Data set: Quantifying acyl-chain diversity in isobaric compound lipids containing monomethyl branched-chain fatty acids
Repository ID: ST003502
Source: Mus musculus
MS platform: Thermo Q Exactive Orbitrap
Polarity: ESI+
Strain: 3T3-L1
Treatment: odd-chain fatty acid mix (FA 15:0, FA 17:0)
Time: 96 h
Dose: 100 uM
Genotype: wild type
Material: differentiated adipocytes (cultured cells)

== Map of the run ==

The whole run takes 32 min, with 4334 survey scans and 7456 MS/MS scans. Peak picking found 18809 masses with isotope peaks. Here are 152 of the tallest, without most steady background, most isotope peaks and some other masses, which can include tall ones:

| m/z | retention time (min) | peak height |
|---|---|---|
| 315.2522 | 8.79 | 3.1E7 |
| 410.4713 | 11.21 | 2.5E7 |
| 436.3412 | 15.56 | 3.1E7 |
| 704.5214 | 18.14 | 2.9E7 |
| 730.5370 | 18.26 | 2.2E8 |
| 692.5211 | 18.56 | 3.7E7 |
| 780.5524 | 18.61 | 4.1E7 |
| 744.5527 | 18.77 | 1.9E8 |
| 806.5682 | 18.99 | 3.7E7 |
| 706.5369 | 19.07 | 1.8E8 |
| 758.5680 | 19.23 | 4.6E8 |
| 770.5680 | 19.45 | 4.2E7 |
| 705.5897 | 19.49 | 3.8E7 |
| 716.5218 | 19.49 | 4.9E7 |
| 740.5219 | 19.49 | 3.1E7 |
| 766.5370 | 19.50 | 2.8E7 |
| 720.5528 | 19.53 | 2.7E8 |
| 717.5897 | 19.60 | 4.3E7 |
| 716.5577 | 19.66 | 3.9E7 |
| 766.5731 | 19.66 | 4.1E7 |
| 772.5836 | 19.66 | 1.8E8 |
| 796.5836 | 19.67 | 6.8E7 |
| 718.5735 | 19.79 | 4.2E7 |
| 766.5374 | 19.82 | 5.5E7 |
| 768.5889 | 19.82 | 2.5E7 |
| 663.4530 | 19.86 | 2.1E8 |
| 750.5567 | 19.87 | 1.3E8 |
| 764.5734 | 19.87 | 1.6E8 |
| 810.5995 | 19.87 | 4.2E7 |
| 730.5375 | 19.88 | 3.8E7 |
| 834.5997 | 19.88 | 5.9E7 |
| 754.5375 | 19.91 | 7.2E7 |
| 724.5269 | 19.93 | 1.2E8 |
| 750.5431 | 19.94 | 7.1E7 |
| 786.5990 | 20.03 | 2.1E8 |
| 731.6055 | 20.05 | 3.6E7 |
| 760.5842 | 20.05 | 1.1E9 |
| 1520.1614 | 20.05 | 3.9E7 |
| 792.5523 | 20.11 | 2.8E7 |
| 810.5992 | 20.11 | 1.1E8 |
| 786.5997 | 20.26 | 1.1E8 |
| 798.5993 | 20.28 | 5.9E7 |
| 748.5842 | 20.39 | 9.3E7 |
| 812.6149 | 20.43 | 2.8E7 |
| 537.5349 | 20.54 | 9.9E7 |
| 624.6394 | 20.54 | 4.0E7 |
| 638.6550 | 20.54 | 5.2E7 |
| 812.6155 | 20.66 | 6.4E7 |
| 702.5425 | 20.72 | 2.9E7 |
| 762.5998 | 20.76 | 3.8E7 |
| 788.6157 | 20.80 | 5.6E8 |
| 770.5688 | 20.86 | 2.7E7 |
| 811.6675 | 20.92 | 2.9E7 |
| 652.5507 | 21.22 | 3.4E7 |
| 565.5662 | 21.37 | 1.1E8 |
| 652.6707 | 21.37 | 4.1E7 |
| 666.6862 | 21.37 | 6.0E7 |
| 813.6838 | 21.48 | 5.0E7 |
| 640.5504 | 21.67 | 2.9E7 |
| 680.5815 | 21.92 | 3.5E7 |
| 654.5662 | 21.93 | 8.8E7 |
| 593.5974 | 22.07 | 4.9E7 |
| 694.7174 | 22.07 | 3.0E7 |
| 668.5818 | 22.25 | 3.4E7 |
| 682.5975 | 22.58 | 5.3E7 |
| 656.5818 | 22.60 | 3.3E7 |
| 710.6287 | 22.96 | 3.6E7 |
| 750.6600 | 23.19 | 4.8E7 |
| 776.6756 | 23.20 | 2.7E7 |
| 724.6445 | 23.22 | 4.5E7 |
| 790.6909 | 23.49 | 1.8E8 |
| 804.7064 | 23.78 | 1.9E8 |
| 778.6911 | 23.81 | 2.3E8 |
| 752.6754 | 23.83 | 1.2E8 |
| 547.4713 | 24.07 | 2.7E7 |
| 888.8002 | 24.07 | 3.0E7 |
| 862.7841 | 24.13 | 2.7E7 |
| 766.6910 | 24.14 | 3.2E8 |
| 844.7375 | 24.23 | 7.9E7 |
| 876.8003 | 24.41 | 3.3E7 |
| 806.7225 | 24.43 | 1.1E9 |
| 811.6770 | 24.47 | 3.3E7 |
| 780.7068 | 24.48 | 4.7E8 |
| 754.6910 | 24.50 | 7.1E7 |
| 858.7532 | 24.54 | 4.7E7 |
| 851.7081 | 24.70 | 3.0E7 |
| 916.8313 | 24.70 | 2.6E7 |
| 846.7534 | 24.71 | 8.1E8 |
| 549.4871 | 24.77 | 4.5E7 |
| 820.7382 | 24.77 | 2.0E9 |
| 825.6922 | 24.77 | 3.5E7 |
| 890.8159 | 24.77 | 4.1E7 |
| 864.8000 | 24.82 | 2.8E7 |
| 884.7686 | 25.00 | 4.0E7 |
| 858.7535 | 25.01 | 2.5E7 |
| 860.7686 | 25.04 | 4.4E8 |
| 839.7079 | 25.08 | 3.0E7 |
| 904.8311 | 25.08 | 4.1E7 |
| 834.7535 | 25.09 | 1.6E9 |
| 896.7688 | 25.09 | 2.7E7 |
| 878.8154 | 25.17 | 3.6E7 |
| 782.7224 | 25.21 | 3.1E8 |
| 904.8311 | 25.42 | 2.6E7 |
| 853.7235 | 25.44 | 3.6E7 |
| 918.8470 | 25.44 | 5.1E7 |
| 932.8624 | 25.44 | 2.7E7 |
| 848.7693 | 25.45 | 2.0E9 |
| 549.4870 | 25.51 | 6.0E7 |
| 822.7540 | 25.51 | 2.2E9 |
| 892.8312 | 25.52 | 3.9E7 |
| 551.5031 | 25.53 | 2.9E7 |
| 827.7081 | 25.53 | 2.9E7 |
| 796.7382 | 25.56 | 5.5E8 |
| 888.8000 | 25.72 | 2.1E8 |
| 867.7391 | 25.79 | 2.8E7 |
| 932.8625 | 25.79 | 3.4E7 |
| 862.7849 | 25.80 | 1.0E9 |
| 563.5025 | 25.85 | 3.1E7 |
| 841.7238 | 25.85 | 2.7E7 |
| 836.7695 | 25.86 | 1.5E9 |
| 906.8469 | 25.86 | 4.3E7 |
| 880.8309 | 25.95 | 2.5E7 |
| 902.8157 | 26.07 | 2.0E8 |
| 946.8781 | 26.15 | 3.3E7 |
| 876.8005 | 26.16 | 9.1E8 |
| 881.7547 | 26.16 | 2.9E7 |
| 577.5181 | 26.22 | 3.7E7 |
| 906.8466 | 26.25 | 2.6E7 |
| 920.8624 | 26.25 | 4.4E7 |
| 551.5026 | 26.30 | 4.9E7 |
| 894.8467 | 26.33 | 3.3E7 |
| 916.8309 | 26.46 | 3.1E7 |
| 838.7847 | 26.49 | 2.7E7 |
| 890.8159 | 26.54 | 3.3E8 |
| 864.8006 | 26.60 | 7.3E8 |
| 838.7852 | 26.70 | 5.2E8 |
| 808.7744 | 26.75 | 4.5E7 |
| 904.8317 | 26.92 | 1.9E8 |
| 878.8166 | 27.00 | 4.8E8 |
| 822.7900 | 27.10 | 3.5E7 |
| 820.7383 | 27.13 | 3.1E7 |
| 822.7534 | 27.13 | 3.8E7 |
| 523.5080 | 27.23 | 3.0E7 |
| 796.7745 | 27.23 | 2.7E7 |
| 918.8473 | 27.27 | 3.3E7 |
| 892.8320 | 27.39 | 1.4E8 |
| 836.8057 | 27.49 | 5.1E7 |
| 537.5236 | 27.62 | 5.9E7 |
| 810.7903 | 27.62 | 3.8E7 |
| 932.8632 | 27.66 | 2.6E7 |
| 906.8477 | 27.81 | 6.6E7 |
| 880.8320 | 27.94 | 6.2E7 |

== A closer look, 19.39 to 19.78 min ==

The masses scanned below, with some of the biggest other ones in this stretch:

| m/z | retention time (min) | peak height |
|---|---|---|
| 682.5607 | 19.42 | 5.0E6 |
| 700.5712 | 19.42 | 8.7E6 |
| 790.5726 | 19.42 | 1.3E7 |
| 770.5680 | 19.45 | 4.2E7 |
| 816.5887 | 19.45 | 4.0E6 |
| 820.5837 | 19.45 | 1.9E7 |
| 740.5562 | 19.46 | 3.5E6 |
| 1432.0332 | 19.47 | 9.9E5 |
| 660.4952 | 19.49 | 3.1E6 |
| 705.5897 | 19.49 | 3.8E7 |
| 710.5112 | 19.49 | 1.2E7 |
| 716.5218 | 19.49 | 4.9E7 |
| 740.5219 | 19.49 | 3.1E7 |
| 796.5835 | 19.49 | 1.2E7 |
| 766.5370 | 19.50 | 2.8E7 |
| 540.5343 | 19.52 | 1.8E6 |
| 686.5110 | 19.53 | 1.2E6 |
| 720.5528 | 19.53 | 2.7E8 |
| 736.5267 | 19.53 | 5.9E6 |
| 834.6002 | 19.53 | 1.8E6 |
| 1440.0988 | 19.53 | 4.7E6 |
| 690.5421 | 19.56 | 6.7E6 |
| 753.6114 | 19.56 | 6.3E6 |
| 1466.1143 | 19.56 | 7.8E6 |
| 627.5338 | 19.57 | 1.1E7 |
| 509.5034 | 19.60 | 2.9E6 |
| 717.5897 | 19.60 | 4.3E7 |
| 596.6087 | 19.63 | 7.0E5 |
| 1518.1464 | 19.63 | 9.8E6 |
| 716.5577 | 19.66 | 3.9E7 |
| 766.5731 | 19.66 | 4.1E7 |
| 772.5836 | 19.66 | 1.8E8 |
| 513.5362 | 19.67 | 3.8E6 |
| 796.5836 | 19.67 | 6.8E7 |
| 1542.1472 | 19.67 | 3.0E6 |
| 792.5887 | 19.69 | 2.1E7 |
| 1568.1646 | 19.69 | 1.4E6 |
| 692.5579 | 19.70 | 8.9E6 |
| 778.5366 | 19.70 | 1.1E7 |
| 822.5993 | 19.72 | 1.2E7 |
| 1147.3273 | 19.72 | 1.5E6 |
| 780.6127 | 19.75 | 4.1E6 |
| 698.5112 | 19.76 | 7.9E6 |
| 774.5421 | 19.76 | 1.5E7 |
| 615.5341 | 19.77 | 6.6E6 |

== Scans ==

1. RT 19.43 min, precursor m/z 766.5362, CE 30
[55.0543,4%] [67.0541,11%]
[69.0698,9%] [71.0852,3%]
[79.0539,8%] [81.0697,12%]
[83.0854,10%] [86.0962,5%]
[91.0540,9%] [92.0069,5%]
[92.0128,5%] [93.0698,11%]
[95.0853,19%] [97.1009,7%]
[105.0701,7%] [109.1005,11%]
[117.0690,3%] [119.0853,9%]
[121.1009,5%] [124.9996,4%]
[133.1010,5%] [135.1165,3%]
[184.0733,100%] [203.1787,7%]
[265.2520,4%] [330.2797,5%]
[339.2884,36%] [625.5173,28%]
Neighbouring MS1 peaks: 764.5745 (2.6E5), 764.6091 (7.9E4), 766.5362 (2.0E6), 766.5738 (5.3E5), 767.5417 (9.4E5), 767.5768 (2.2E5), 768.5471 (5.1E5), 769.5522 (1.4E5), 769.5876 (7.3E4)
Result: Composition C43H77NO8P+; not identified further. (p = 0.93). Class: Glycerophospholipids.
Peaks:
- m/z 55.0543 C4H7+
- m/z 67.0541 C5H7+
- m/z 69.0698 C5H9+
- m/z 79.0539 C6H7+
- m/z 81.0697 C6H9+
- m/z 83.0854 C6H11+
- m/z 86.0962 C5H12N+
- m/z 91.0540 C7H7+
- m/z 93.0698 C7H9+
- m/z 95.0853 C7H11+
- m/z 97.1009 C7H13+
- m/z 105.0701 C8H9+
- m/z 109.1005 C8H13+
- m/z 119.0853 C9H11+
- m/z 121.1009 C9H13+
- m/z 133.1010 C10H13+
- m/z 184.0733 C5H15NO4P+
- m/z 203.1787 C15H23+
- m/z 339.2884 C21H39O3+
- m/z 625.5173 C41H69O4+ (C2H8NO4P lost)

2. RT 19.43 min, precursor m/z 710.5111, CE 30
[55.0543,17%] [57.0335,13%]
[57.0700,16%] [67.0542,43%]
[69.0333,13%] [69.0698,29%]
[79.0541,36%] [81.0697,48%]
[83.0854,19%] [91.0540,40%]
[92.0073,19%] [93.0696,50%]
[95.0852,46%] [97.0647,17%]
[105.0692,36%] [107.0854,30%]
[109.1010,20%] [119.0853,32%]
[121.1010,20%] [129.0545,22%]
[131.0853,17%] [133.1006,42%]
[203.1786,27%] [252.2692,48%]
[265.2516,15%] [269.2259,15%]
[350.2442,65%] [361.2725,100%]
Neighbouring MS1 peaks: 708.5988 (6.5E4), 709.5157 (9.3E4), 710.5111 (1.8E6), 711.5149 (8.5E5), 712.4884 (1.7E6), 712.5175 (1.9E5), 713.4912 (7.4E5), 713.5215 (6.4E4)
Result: Composition C40H73NO7P+; not identified further. (p = 0.96). Class: Glycerophospholipids.
Peaks:
- m/z 55.0543 C4H7+
- m/z 57.0335 C3H5O+
- m/z 57.0700 C4H9+
- m/z 67.0542 C5H7+
- m/z 69.0333 C4H5O+
- m/z 69.0698 C5H9+
- m/z 79.0541 C6H7+
- m/z 81.0697 C6H9+
- m/z 83.0854 C6H11+
- m/z 91.0540 C7H7+
- m/z 93.0696 C7H9+
- m/z 95.0852 C7H11+
- m/z 97.0647 C6H9O+
- m/z 105.0692 C8H9+
- m/z 107.0854 C8H11+
- m/z 109.1010 C8H13+
- m/z 119.0853 C9H11+
- m/z 121.1010 C9H13+
- m/z 129.0545 C6H9O3+
- m/z 131.0853 C10H11+
- m/z 133.1006 C10H13+
- m/z 203.1786 C15H23+
- m/z 265.2516 C18H33O+
- m/z 269.2259 C20H29+
- m/z 350.2442 C17H37NO4P+
- m/z 361.2725 C23H37O3+

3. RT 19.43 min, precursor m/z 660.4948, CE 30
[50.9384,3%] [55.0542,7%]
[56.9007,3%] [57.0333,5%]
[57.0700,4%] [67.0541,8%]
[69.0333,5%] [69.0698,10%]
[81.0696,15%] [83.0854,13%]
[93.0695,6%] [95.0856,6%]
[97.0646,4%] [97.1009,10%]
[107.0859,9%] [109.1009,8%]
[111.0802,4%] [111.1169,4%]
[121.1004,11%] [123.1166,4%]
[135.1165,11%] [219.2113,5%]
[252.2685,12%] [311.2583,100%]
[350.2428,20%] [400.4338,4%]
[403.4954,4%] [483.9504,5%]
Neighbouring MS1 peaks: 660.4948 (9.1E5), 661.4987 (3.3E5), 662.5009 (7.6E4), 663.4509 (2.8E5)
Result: Composition C36H71NO7P+; not identified further. (p = 1.00). Class: Glycerophospholipids.
Peaks:
- m/z 55.0542 C4H7+
- m/z 57.0333 C3H5O+
- m/z 57.0700 C4H9+
- m/z 67.0541 C5H7+
- m/z 69.0333 C4H5O+
- m/z 69.0698 C5H9+
- m/z 81.0696 C6H9+
- m/z 83.0854 C6H11+
- m/z 93.0695 C7H9+
- m/z 95.0856 C7H11+
- m/z 97.0646 C6H9O+
- m/z 97.1009 C7H13+
- m/z 107.0859 C8H11+
- m/z 109.1009 C8H13+
- m/z 111.1169 C8H15+
- m/z 121.1004 C9H13+
- m/z 123.1166 C9H15+
- m/z 135.1165 C10H15+
- m/z 252.2685 C17H34N+
- m/z 311.2583 C19H35O3+

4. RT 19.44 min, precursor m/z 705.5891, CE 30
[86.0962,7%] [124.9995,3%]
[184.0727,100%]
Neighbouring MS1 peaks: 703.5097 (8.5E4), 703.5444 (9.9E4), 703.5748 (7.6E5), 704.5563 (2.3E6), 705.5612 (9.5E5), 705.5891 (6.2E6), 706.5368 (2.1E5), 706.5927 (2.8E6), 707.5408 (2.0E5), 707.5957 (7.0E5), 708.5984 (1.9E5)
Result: sphingomyelin; SM 34:0;O2; C39H81N2O6P; [M+H]+. Only the total of carbons and double bonds is known.
Peaks:
- m/z 86.0962 C5H12N+
- m/z 184.0727 C5H15NO4P+

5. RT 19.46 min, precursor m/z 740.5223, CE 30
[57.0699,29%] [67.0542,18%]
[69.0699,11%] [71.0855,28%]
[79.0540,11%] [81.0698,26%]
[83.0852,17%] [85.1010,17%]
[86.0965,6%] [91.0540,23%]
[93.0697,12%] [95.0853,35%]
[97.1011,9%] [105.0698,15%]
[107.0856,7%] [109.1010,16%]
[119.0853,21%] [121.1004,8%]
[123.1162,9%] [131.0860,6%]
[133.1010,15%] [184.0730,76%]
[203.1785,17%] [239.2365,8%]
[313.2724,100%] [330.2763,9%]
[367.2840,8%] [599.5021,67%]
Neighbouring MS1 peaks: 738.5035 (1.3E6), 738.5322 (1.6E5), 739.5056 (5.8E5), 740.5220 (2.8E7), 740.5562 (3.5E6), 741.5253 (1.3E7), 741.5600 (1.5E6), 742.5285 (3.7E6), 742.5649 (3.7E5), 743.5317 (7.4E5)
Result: Composition C41H75NO8P+; not identified further. (p = 1.00). Class: Glycerophospholipids.
Peaks:
- m/z 57.0699 C4H9+
- m/z 67.0542 C5H7+
- m/z 69.0699 C5H9+
- m/z 71.0855 C5H11+
- m/z 79.0540 C6H7+
- m/z 81.0698 C6H9+
- m/z 83.0852 C6H11+
- m/z 85.1010 C6H13+
- m/z 86.0965 C5H12N+
- m/z 91.0540 C7H7+
- m/z 93.0697 C7H9+
- m/z 95.0853 C7H11+
- m/z 97.1011 C7H13+
- m/z 105.0698 C8H9+
- m/z 107.0856 C8H11+
- m/z 109.1010 C8H13+
- m/z 119.0853 C9H11+
- m/z 121.1004 C9H13+
- m/z 123.1162 C9H15+
- m/z 131.0860 C10H11+
- m/z 133.1010 C10H13+
- m/z 184.0730 C5H15NO4P+
- m/z 203.1785 C15H23+
- m/z 239.2365 C16H31O+
- m/z 313.2724 C19H37O3+
- m/z 367.2840 C22H39O4+
- m/z 599.5021 C39H67O4+ (C2H8NO4P lost)

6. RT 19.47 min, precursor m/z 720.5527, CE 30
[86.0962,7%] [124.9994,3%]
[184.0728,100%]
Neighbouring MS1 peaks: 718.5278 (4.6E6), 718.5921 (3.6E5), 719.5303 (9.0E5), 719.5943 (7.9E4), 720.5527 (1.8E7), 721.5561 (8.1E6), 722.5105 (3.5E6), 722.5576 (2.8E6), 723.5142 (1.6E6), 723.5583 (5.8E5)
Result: Composition C39H79NO8P+; not identified further. (p = 1.00). Class: Glycerophospholipids.
Peaks:
- m/z 86.0962 C5H12N+
- m/z 184.0728 C5H15NO4P+

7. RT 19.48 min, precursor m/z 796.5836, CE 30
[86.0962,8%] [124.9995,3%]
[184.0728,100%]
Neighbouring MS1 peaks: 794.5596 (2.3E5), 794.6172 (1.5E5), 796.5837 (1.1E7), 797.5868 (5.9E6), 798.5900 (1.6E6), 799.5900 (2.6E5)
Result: Tentative composition C45H83NO8P+.
Peaks:
- m/z 86.0962 C5H12N+
- m/z 184.0728 C5H15NO4P+

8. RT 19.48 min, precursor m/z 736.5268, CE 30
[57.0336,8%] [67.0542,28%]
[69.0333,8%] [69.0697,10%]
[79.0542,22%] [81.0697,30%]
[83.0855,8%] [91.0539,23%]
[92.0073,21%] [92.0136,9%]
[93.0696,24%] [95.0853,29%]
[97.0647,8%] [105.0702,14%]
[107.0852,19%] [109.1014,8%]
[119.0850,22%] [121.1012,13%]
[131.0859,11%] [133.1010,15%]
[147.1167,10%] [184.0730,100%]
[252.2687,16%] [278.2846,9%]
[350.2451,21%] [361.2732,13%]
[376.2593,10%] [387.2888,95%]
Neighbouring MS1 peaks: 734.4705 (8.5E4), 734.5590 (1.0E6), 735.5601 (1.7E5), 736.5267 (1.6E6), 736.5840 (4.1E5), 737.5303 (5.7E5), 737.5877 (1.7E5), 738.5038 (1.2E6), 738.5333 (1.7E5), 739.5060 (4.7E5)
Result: ether phosphatidylcholine; PC O-34:6; C42H74NO7P; [M+H]+.
Peaks:
- m/z 57.0336 C3H5O+
- m/z 67.0542 C5H7+
- m/z 69.0333 C4H5O+
- m/z 69.0697 C5H9+
- m/z 79.0542 C6H7+
- m/z 81.0697 C6H9+
- m/z 83.0855 C6H11+
- m/z 91.0539 C7H7+
- m/z 93.0696 C7H9+
- m/z 95.0853 C7H11+
- m/z 97.0647 C6H9O+
- m/z 105.0702 C8H9+
- m/z 107.0852 C8H11+
- m/z 109.1014 C8H13+
- m/z 119.0850 C9H11+
- m/z 121.1012 C9H13+
- m/z 131.0859 C10H11+
- m/z 133.1010 C10H13+
- m/z 147.1167 C11H15+
- m/z 184.0730 C5H15NO4P+
- m/z 252.2687 C17H34N+
- m/z 350.2451 C17H37NO4P+
- m/z 361.2732 C23H37O3+
- m/z 376.2593 C19H39NO4P+
- m/z 387.2888 C25H39O3+

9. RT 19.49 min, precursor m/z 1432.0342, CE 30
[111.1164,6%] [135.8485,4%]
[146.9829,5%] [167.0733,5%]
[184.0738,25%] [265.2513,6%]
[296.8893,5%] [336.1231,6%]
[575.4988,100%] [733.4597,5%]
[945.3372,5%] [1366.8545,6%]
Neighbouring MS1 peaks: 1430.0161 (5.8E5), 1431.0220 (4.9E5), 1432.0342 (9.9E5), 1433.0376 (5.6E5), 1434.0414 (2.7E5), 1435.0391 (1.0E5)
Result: Composition C78H149N2O16P2+; not identified further. Another ion of the same compound would help confirm this. Much of the strong signal is not assigned to this ion.

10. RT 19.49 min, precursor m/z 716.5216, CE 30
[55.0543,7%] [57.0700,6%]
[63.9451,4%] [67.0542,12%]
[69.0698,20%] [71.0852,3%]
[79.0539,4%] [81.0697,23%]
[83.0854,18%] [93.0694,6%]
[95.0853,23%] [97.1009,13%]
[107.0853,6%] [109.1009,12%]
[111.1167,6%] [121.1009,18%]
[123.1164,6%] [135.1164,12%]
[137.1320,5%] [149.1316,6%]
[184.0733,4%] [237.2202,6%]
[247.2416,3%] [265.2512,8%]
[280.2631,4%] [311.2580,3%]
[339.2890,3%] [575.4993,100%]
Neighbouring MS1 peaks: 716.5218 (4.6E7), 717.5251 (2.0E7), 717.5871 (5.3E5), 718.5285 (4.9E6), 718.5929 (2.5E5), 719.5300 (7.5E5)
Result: Level 3: PE 34:2 | C39H74NO8P | [M+H]+.
Peaks:
- m/z 55.0543 C4H7+
- m/z 57.0700 C4H9+
- m/z 67.0542 C5H7+
- m/z 69.0698 C5H9+
- m/z 81.0697 C6H9+
- m/z 83.0854 C6H11+
- m/z 93.0694 C7H9+
- m/z 95.0853 C7H11+
- m/z 97.1009 C7H13+
- m/z 107.0853 C8H11+
- m/z 109.1009 C8H13+
- m/z 111.1167 C8H15+
- m/z 121.1009 C9H13+
- m/z 123.1164 C9H15+
- m/z 135.1164 C10H15+
- m/z 137.1320 C10H17+
- m/z 149.1316 C11H17+
- m/z 237.2202 C16H29O+
- m/z 265.2512 C18H33O+

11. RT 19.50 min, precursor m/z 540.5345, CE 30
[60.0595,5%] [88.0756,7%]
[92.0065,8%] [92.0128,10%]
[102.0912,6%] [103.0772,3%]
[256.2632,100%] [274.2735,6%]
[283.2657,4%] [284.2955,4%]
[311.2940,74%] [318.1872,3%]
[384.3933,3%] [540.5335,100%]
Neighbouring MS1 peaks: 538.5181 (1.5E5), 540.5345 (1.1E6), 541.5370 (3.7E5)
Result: Composition C34H70NO3+; not identified further. (p = 0.99).
Peaks:
- m/z 88.0756 C4H10NO+
- m/z 102.0912 C5H12NO+
- m/z 256.2632 C16H34NO+
- m/z 274.2735 C16H36NO2+
- m/z 311.2940 C20H39O2+
- m/z 540.5335 C34H70NO3+ precursor

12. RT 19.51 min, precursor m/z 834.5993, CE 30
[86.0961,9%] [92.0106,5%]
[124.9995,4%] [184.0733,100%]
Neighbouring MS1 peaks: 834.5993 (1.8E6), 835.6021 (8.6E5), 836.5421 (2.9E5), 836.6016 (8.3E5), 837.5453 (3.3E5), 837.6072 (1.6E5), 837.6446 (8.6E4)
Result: Level 3: PC 40:6 | C48H84NO8P | [M+H]+.
Peaks:
- m/z 86.0961 C5H12N+
- m/z 184.0733 C5H15NO4P+

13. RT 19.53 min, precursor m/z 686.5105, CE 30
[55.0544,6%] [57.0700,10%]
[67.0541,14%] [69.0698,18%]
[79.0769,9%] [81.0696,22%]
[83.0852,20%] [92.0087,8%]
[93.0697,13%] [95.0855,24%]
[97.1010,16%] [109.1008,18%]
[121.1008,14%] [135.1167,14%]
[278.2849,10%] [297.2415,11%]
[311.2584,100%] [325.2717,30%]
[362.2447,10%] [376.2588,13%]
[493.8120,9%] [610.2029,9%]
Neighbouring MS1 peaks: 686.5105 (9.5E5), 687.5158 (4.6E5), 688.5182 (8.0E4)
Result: Composition C38H73NO7P+; not identified further. (p = 1.00). Class: Glycerophospholipids.
Peaks:
- m/z 55.0544 C4H7+
- m/z 57.0700 C4H9+
- m/z 67.0541 C5H7+
- m/z 69.0698 C5H9+
- m/z 81.0696 C6H9+
- m/z 83.0852 C6H11+
- m/z 93.0697 C7H9+
- m/z 95.0855 C7H11+
- m/z 97.1010 C7H13+
- m/z 109.1008 C8H13+
- m/z 121.1008 C9H13+
- m/z 135.1167 C10H15+
- m/z 297.2415 C18H33O3+
- m/z 362.2447 C18H37NO4P+
- m/z 376.2588 C23H36O4+•

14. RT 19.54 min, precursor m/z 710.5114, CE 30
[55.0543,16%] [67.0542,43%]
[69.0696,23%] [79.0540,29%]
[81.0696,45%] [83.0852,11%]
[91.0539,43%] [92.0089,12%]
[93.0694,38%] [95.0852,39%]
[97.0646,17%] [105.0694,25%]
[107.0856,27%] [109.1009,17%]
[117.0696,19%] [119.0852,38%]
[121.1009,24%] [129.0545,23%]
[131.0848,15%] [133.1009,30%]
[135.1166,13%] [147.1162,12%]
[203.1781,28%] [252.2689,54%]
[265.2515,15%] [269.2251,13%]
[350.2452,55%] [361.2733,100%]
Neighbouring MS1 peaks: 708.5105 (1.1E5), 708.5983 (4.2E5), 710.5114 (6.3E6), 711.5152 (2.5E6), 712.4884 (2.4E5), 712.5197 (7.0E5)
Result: Composition C40H73NO7P+; not identified further. (p = 1.00). Class: Glycerophospholipids.
Peaks:
- m/z 55.0543 C4H7+
- m/z 67.0542 C5H7+
- m/z 69.0696 C5H9+
- m/z 79.0540 C6H7+
- m/z 81.0696 C6H9+
- m/z 83.0852 C6H11+
- m/z 91.0539 C7H7+
- m/z 93.0694 C7H9+
- m/z 95.0852 C7H11+
- m/z 97.0646 C6H9O+
- m/z 105.0694 C8H9+
- m/z 107.0856 C8H11+
- m/z 109.1009 C8H13+
- m/z 117.0696 C9H9+
- m/z 119.0852 C9H11+
- m/z 121.1009 C9H13+
- m/z 129.0545 C6H9O3+
- m/z 131.0848 C10H11+
- m/z 133.1009 C10H13+
- m/z 135.1166 C10H15+
- m/z 147.1162 C11H15+
- m/z 203.1781 C15H23+
- m/z 252.2689 C17H34N+
- m/z 265.2515 C18H33O+
- m/z 269.2251 C20H29+
- m/z 350.2452 C17H37NO4P+
- m/z 361.2733 C23H37O3+

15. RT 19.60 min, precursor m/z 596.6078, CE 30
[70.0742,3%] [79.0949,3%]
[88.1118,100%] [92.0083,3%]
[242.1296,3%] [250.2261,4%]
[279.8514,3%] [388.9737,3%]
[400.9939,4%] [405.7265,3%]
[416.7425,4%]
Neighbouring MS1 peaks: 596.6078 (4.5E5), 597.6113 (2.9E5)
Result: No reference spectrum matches. Ranked ion formulas (unconfirmed): C37H78N3O2+, score 0.09. Low-mass fragments fit 88.1118 C5H14N+.

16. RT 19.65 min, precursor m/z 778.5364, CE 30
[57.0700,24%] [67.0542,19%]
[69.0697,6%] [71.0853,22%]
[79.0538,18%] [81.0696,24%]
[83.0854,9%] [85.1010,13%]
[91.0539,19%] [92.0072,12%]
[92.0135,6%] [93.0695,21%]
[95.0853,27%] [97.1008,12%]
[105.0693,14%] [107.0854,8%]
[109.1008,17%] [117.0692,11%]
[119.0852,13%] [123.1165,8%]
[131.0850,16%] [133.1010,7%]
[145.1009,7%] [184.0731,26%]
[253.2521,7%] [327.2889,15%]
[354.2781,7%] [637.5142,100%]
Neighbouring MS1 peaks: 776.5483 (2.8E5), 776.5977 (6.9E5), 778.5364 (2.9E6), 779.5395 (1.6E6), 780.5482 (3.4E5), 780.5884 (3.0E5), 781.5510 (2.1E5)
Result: Composition C44H77NO8P+; not identified further. (p = 0.99). Class: Glycerophospholipids.
Peaks:
- m/z 57.0700 C4H9+
- m/z 67.0542 C5H7+
- m/z 69.0697 C5H9+
- m/z 71.0853 C5H11+
- m/z 79.0538 C6H7+
- m/z 81.0696 C6H9+
- m/z 83.0854 C6H11+
- m/z 85.1010 C6H13+
- m/z 91.0539 C7H7+
- m/z 93.0695 C7H9+
- m/z 95.0853 C7H11+
- m/z 97.1008 C7H13+
- m/z 105.0693 C8H9+
- m/z 107.0854 C8H11+
- m/z 109.1008 C8H13+
- m/z 117.0692 C9H9+
- m/z 119.0852 C9H11+
- m/z 123.1165 C9H15+
- m/z 131.0850 C10H11+
- m/z 133.1010 C10H13+
- m/z 145.1009 C11H13+
- m/z 184.0731 C5H15NO4P+
- m/z 253.2521 C17H33O+
- m/z 327.2889 C20H39O3+
- m/z 354.2781 C24H36NO+

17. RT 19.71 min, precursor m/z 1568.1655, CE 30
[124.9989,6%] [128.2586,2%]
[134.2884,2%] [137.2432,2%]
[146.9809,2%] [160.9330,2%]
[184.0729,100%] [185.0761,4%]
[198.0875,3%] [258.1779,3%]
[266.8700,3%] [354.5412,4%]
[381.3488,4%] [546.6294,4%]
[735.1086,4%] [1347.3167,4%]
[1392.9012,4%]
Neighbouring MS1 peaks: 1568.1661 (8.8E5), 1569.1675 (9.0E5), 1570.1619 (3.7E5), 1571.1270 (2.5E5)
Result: Likely the lipid PC O-36:4;O (C44H82NO8P, [2M+H]+). Another ion of the same compound would help confirm this. (p = 0.73).
Peaks:
- m/z 124.9989 C2H6O4P+
- m/z 184.0729 C5H15NO4P+

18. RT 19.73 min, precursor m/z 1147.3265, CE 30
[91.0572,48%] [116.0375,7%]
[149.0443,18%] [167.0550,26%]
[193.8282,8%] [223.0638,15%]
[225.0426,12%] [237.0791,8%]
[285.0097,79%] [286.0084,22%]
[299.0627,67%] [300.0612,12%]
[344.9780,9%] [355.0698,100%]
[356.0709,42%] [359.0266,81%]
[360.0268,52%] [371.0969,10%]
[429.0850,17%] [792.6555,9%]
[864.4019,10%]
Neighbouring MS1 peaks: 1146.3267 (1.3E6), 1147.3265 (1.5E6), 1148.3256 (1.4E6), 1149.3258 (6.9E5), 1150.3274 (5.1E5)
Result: Likely siloxane background ion. (p = 0.95)

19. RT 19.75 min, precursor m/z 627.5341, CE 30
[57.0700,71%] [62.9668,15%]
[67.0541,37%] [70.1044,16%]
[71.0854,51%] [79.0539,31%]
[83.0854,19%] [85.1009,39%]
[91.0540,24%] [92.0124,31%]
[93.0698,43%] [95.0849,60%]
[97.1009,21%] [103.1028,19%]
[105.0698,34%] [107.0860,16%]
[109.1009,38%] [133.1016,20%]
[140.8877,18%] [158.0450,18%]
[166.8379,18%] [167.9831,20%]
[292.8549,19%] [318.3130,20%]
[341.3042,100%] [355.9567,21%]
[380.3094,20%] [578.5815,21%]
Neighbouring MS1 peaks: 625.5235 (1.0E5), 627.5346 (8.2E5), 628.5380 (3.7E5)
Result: Tentative composition C41H71O4+. (p = 0.78). Class: Glycerolipids.
Peaks:
- m/z 57.0700 C4H9+
- m/z 67.0541 C5H7+
- m/z 71.0854 C5H11+
- m/z 79.0539 C6H7+
- m/z 83.0854 C6H11+
- m/z 85.1009 C6H13+
- m/z 91.0540 C7H7+
- m/z 93.0698 C7H9+
- m/z 95.0849 C7H11+
- m/z 97.1009 C7H13+
- m/z 105.0698 C8H9+
- m/z 107.0860 C8H11+
- m/z 109.1009 C8H13+
- m/z 133.1016 C10H13+
- m/z 341.3042 C21H41O3+

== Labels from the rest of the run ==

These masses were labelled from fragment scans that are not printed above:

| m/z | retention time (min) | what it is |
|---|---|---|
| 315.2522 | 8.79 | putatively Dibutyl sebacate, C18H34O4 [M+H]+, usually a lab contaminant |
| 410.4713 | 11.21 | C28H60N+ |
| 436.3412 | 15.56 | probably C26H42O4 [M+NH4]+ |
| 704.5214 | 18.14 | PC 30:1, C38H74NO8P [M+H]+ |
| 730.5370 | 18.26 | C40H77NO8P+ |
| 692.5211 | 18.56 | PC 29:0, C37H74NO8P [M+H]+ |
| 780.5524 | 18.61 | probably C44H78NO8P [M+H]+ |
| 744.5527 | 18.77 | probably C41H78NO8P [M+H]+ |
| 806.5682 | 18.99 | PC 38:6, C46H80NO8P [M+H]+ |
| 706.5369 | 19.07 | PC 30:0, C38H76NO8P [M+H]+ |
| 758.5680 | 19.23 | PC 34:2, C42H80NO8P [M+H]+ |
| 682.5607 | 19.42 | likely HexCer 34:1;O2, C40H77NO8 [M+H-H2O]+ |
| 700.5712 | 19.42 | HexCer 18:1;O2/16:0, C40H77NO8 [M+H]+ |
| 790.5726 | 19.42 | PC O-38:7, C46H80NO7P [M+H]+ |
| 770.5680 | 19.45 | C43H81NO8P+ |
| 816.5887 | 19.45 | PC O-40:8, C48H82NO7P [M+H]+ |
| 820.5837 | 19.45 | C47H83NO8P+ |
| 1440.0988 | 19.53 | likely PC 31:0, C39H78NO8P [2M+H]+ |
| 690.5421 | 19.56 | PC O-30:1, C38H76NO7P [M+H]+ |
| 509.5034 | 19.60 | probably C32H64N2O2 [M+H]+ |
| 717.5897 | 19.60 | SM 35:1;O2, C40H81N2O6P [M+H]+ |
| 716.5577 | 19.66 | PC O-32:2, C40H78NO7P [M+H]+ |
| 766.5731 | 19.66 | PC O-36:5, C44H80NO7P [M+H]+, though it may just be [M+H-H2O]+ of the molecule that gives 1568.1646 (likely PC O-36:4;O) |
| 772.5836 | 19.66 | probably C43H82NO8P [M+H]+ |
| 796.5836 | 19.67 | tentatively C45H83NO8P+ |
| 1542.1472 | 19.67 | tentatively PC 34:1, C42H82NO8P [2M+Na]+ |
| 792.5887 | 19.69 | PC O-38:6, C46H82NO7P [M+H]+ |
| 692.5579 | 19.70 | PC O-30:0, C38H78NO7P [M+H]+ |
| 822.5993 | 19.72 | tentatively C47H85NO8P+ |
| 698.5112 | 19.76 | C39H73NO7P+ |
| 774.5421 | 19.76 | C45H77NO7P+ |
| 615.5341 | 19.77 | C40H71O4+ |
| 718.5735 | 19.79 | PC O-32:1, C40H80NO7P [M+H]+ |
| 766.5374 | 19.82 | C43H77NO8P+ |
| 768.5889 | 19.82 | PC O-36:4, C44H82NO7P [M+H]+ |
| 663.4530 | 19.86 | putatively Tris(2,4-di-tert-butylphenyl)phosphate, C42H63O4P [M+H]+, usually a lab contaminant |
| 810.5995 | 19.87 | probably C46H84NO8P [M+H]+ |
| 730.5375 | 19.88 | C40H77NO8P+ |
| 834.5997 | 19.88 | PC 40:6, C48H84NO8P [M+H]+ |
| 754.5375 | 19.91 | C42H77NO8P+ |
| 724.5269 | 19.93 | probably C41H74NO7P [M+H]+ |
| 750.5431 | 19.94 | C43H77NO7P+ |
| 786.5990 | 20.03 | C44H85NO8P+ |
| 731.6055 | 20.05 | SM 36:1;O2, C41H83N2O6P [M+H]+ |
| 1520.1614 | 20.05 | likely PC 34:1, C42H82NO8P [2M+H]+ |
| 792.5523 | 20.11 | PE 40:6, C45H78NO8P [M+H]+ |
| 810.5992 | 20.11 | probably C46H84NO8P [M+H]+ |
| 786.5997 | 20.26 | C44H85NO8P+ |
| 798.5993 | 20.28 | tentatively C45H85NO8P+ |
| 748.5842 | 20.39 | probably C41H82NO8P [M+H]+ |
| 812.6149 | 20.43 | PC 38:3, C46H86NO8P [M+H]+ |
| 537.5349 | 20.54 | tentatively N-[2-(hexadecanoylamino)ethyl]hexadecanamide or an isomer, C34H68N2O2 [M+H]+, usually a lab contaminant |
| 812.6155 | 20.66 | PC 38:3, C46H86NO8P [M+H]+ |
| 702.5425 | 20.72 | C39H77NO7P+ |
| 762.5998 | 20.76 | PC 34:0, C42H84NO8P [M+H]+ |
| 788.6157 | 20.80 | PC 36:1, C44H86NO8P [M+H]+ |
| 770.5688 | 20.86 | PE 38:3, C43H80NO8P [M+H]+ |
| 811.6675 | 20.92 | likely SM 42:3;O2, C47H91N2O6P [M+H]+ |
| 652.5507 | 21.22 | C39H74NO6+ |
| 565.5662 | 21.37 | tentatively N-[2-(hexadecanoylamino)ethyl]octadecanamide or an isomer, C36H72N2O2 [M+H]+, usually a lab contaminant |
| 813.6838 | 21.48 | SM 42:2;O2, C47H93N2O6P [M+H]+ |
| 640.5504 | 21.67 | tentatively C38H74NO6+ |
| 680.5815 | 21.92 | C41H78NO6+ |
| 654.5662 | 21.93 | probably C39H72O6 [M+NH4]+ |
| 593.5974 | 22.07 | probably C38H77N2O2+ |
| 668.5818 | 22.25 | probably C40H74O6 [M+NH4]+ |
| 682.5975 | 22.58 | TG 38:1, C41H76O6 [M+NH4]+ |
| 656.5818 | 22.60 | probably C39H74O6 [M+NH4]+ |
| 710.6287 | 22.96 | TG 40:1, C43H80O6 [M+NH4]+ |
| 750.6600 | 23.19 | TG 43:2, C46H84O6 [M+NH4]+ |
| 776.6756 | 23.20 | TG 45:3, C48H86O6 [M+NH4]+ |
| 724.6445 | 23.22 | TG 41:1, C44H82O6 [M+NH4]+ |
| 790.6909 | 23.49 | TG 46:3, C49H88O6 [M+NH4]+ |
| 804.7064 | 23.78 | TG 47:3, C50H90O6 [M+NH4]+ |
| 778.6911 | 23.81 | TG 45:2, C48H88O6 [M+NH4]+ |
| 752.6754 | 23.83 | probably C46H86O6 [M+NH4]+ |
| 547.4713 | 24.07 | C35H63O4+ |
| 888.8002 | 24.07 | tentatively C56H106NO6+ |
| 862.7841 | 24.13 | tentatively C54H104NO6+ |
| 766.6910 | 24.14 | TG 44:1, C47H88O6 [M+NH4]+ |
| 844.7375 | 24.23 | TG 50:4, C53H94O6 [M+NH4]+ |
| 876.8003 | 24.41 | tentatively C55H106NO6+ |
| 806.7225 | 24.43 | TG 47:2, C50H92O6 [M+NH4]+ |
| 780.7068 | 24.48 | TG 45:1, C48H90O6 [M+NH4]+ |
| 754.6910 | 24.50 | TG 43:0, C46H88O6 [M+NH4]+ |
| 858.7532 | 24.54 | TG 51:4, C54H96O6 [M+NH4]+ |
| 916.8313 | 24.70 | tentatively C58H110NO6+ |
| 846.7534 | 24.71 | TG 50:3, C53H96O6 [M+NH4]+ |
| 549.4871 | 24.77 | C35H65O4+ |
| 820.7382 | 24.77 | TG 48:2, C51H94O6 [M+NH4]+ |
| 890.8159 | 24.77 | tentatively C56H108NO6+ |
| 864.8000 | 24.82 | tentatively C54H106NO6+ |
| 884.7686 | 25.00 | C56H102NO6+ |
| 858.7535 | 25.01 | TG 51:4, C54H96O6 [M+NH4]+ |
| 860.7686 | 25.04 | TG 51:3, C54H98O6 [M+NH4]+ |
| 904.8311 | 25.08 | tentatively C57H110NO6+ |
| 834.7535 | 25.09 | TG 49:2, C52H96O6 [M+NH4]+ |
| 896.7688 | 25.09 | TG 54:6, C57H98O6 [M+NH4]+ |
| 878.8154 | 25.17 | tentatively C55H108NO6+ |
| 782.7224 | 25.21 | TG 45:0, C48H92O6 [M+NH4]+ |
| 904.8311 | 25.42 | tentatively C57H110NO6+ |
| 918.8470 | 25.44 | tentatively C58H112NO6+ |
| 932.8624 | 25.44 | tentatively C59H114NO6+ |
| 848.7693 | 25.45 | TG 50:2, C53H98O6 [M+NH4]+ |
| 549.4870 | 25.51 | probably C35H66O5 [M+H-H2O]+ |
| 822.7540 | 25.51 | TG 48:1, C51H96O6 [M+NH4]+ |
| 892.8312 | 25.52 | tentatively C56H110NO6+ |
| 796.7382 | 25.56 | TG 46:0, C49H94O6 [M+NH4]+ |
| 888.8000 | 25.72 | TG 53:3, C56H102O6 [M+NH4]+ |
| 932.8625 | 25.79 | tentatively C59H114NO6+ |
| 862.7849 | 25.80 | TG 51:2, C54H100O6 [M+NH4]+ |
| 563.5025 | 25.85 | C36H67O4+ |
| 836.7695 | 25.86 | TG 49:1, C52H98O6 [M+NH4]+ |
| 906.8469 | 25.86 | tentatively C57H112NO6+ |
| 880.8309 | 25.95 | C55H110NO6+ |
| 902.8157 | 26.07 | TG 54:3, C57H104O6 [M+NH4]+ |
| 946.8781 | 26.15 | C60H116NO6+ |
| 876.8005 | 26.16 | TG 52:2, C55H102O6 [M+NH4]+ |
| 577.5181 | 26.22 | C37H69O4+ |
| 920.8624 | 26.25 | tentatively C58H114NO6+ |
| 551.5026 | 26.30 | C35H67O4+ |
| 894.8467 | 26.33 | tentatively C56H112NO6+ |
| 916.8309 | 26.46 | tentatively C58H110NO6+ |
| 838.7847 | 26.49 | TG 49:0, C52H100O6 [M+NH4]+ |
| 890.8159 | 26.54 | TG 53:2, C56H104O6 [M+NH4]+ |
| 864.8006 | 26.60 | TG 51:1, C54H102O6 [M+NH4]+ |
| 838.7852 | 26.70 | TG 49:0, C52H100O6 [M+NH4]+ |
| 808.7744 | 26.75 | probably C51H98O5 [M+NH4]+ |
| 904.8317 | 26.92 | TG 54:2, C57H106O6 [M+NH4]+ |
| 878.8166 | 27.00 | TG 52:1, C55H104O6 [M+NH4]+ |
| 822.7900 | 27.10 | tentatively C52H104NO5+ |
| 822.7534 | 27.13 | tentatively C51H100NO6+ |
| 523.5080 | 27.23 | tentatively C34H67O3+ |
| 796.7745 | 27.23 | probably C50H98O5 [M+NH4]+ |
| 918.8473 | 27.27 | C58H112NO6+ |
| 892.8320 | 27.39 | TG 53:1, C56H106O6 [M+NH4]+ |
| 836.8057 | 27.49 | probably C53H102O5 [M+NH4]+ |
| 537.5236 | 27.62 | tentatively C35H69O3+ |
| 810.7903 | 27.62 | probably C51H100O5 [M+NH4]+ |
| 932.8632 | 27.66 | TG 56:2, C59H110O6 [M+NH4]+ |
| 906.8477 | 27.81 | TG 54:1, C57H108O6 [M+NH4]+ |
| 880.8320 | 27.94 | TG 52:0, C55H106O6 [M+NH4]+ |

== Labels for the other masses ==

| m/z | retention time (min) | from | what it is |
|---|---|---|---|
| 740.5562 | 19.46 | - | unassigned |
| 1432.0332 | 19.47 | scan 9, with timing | probably [2M+H]+ of the molecule that gives 716.5218 (PE 34:2) |
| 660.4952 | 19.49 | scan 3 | C36H71NO7P+ |
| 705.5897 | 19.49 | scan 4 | SM 34:0;O2, C39H81N2O6P [M+H]+ |
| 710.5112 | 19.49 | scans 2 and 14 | C40H73NO7P+ |
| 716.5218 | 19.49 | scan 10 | PE 34:2, C39H74NO8P [M+H]+ |
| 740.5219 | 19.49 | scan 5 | C41H75NO8P+ |
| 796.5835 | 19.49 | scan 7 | tentatively C45H83NO8P+ |
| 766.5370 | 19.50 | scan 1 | C43H77NO8P+ |
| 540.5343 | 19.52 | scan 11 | C34H70NO3+ |
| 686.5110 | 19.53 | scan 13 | C38H73NO7P+ |
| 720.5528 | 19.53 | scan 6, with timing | probably [M+H]+ of the molecule that gives 1440.0988 (likely PC 31:0) |
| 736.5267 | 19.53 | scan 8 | PC O-34:6, C42H74NO7P [M+H]+ |
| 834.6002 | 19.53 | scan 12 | PC 40:6, C48H84NO8P [M+H]+ |
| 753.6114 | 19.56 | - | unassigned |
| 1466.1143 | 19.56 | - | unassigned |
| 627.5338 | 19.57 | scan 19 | tentatively C41H71O4+ |
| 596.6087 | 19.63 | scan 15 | unassigned |
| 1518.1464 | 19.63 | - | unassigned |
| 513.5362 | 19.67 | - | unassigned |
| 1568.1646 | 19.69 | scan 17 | likely PC O-36:4;O, C44H82NO8P [2M+H]+ |
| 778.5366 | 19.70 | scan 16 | C44H77NO8P+ |
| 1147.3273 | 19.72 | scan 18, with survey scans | probably an isotope peak of 1146.3257 |
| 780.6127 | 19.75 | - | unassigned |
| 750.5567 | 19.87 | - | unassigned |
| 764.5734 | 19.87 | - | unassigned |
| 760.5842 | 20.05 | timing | probably [M+H]+ of the molecule that gives 1520.1614 (likely PC 34:1) |
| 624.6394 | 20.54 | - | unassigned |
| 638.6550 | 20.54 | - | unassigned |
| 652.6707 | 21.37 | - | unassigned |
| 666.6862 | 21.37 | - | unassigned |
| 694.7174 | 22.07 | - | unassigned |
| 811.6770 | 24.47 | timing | probably [M+Na]+ of the molecule that gives 806.7225 (TG 47:2) |
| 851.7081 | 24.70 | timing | probably [M+Na]+ of the molecule that gives 846.7534 (TG 50:3) |
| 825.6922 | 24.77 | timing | probably [M+Na]+ of the molecule that gives 820.7382 (TG 48:2) |
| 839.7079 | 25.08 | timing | probably [M+Na]+ of the molecule that gives 834.7535 (TG 49:2) |
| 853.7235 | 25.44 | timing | probably [M+Na]+ of the molecule that gives 848.7693 (TG 50:2) |
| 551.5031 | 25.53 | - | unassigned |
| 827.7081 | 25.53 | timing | probably [M+Na]+ of the molecule that gives 822.7540 (TG 48:1) |
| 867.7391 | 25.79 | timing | probably [M+Na]+ of the molecule that gives 862.7849 (TG 51:2) |
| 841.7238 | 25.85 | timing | probably [M+Na]+ of the molecule that gives 836.7695 (TG 49:1) |
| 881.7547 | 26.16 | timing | probably [M+Na]+ of the molecule that gives 876.8005 (TG 52:2) |
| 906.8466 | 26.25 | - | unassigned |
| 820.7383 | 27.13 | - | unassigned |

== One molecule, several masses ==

- At 19.49 min, 2 masses probably come from one molecule, PE 34:2 (C39H74NO8P): 716.5218 [M+H]+ and 1432.0332 [2M+H]+.
- At 19.53 min, 2 masses probably come from one molecule, likely PC 31:0 (C39H78NO8P): 1440.0988 [2M+H]+ and 720.5528 [M+H]+.
- At 20.05 min, 2 masses probably come from one molecule, likely PC 34:1 (C42H82NO8P): 1520.1614 [2M+H]+ and 760.5842 [M+H]+.
- At 24.43 min, 2 masses probably come from one molecule, TG 47:2 (C50H92O6): 806.7225 [M+NH4]+ and 811.6770 [M+Na]+.
- At 24.71 min, 2 masses probably come from one molecule, TG 50:3 (C53H96O6): 846.7534 [M+NH4]+ and 851.7081 [M+Na]+.
- At 24.77 min, 2 masses probably come from one molecule, TG 48:2 (C51H94O6): 820.7382 [M+NH4]+ and 825.6922 [M+Na]+.
- At 25.09 min, 2 masses probably come from one molecule, TG 49:2 (C52H96O6): 834.7535 [M+NH4]+ and 839.7079 [M+Na]+.
- At 25.45 min, 2 masses probably come from one molecule, TG 50:2 (C53H98O6): 848.7693 [M+NH4]+ and 853.7235 [M+Na]+.
- At 25.51 min, 2 masses probably come from one molecule, TG 48:1 (C51H96O6): 822.7540 [M+NH4]+ and 827.7081 [M+Na]+.
- At 25.80 min, 2 masses probably come from one molecule, TG 51:2 (C54H100O6): 862.7849 [M+NH4]+ and 867.7391 [M+Na]+.
- At 25.86 min, 2 masses probably come from one molecule, TG 49:1 (C52H98O6): 836.7695 [M+NH4]+ and 841.7238 [M+Na]+.
- At 26.16 min, 2 masses probably come from one molecule, TG 52:2 (C55H102O6): 876.8005 [M+NH4]+ and 881.7547 [M+Na]+.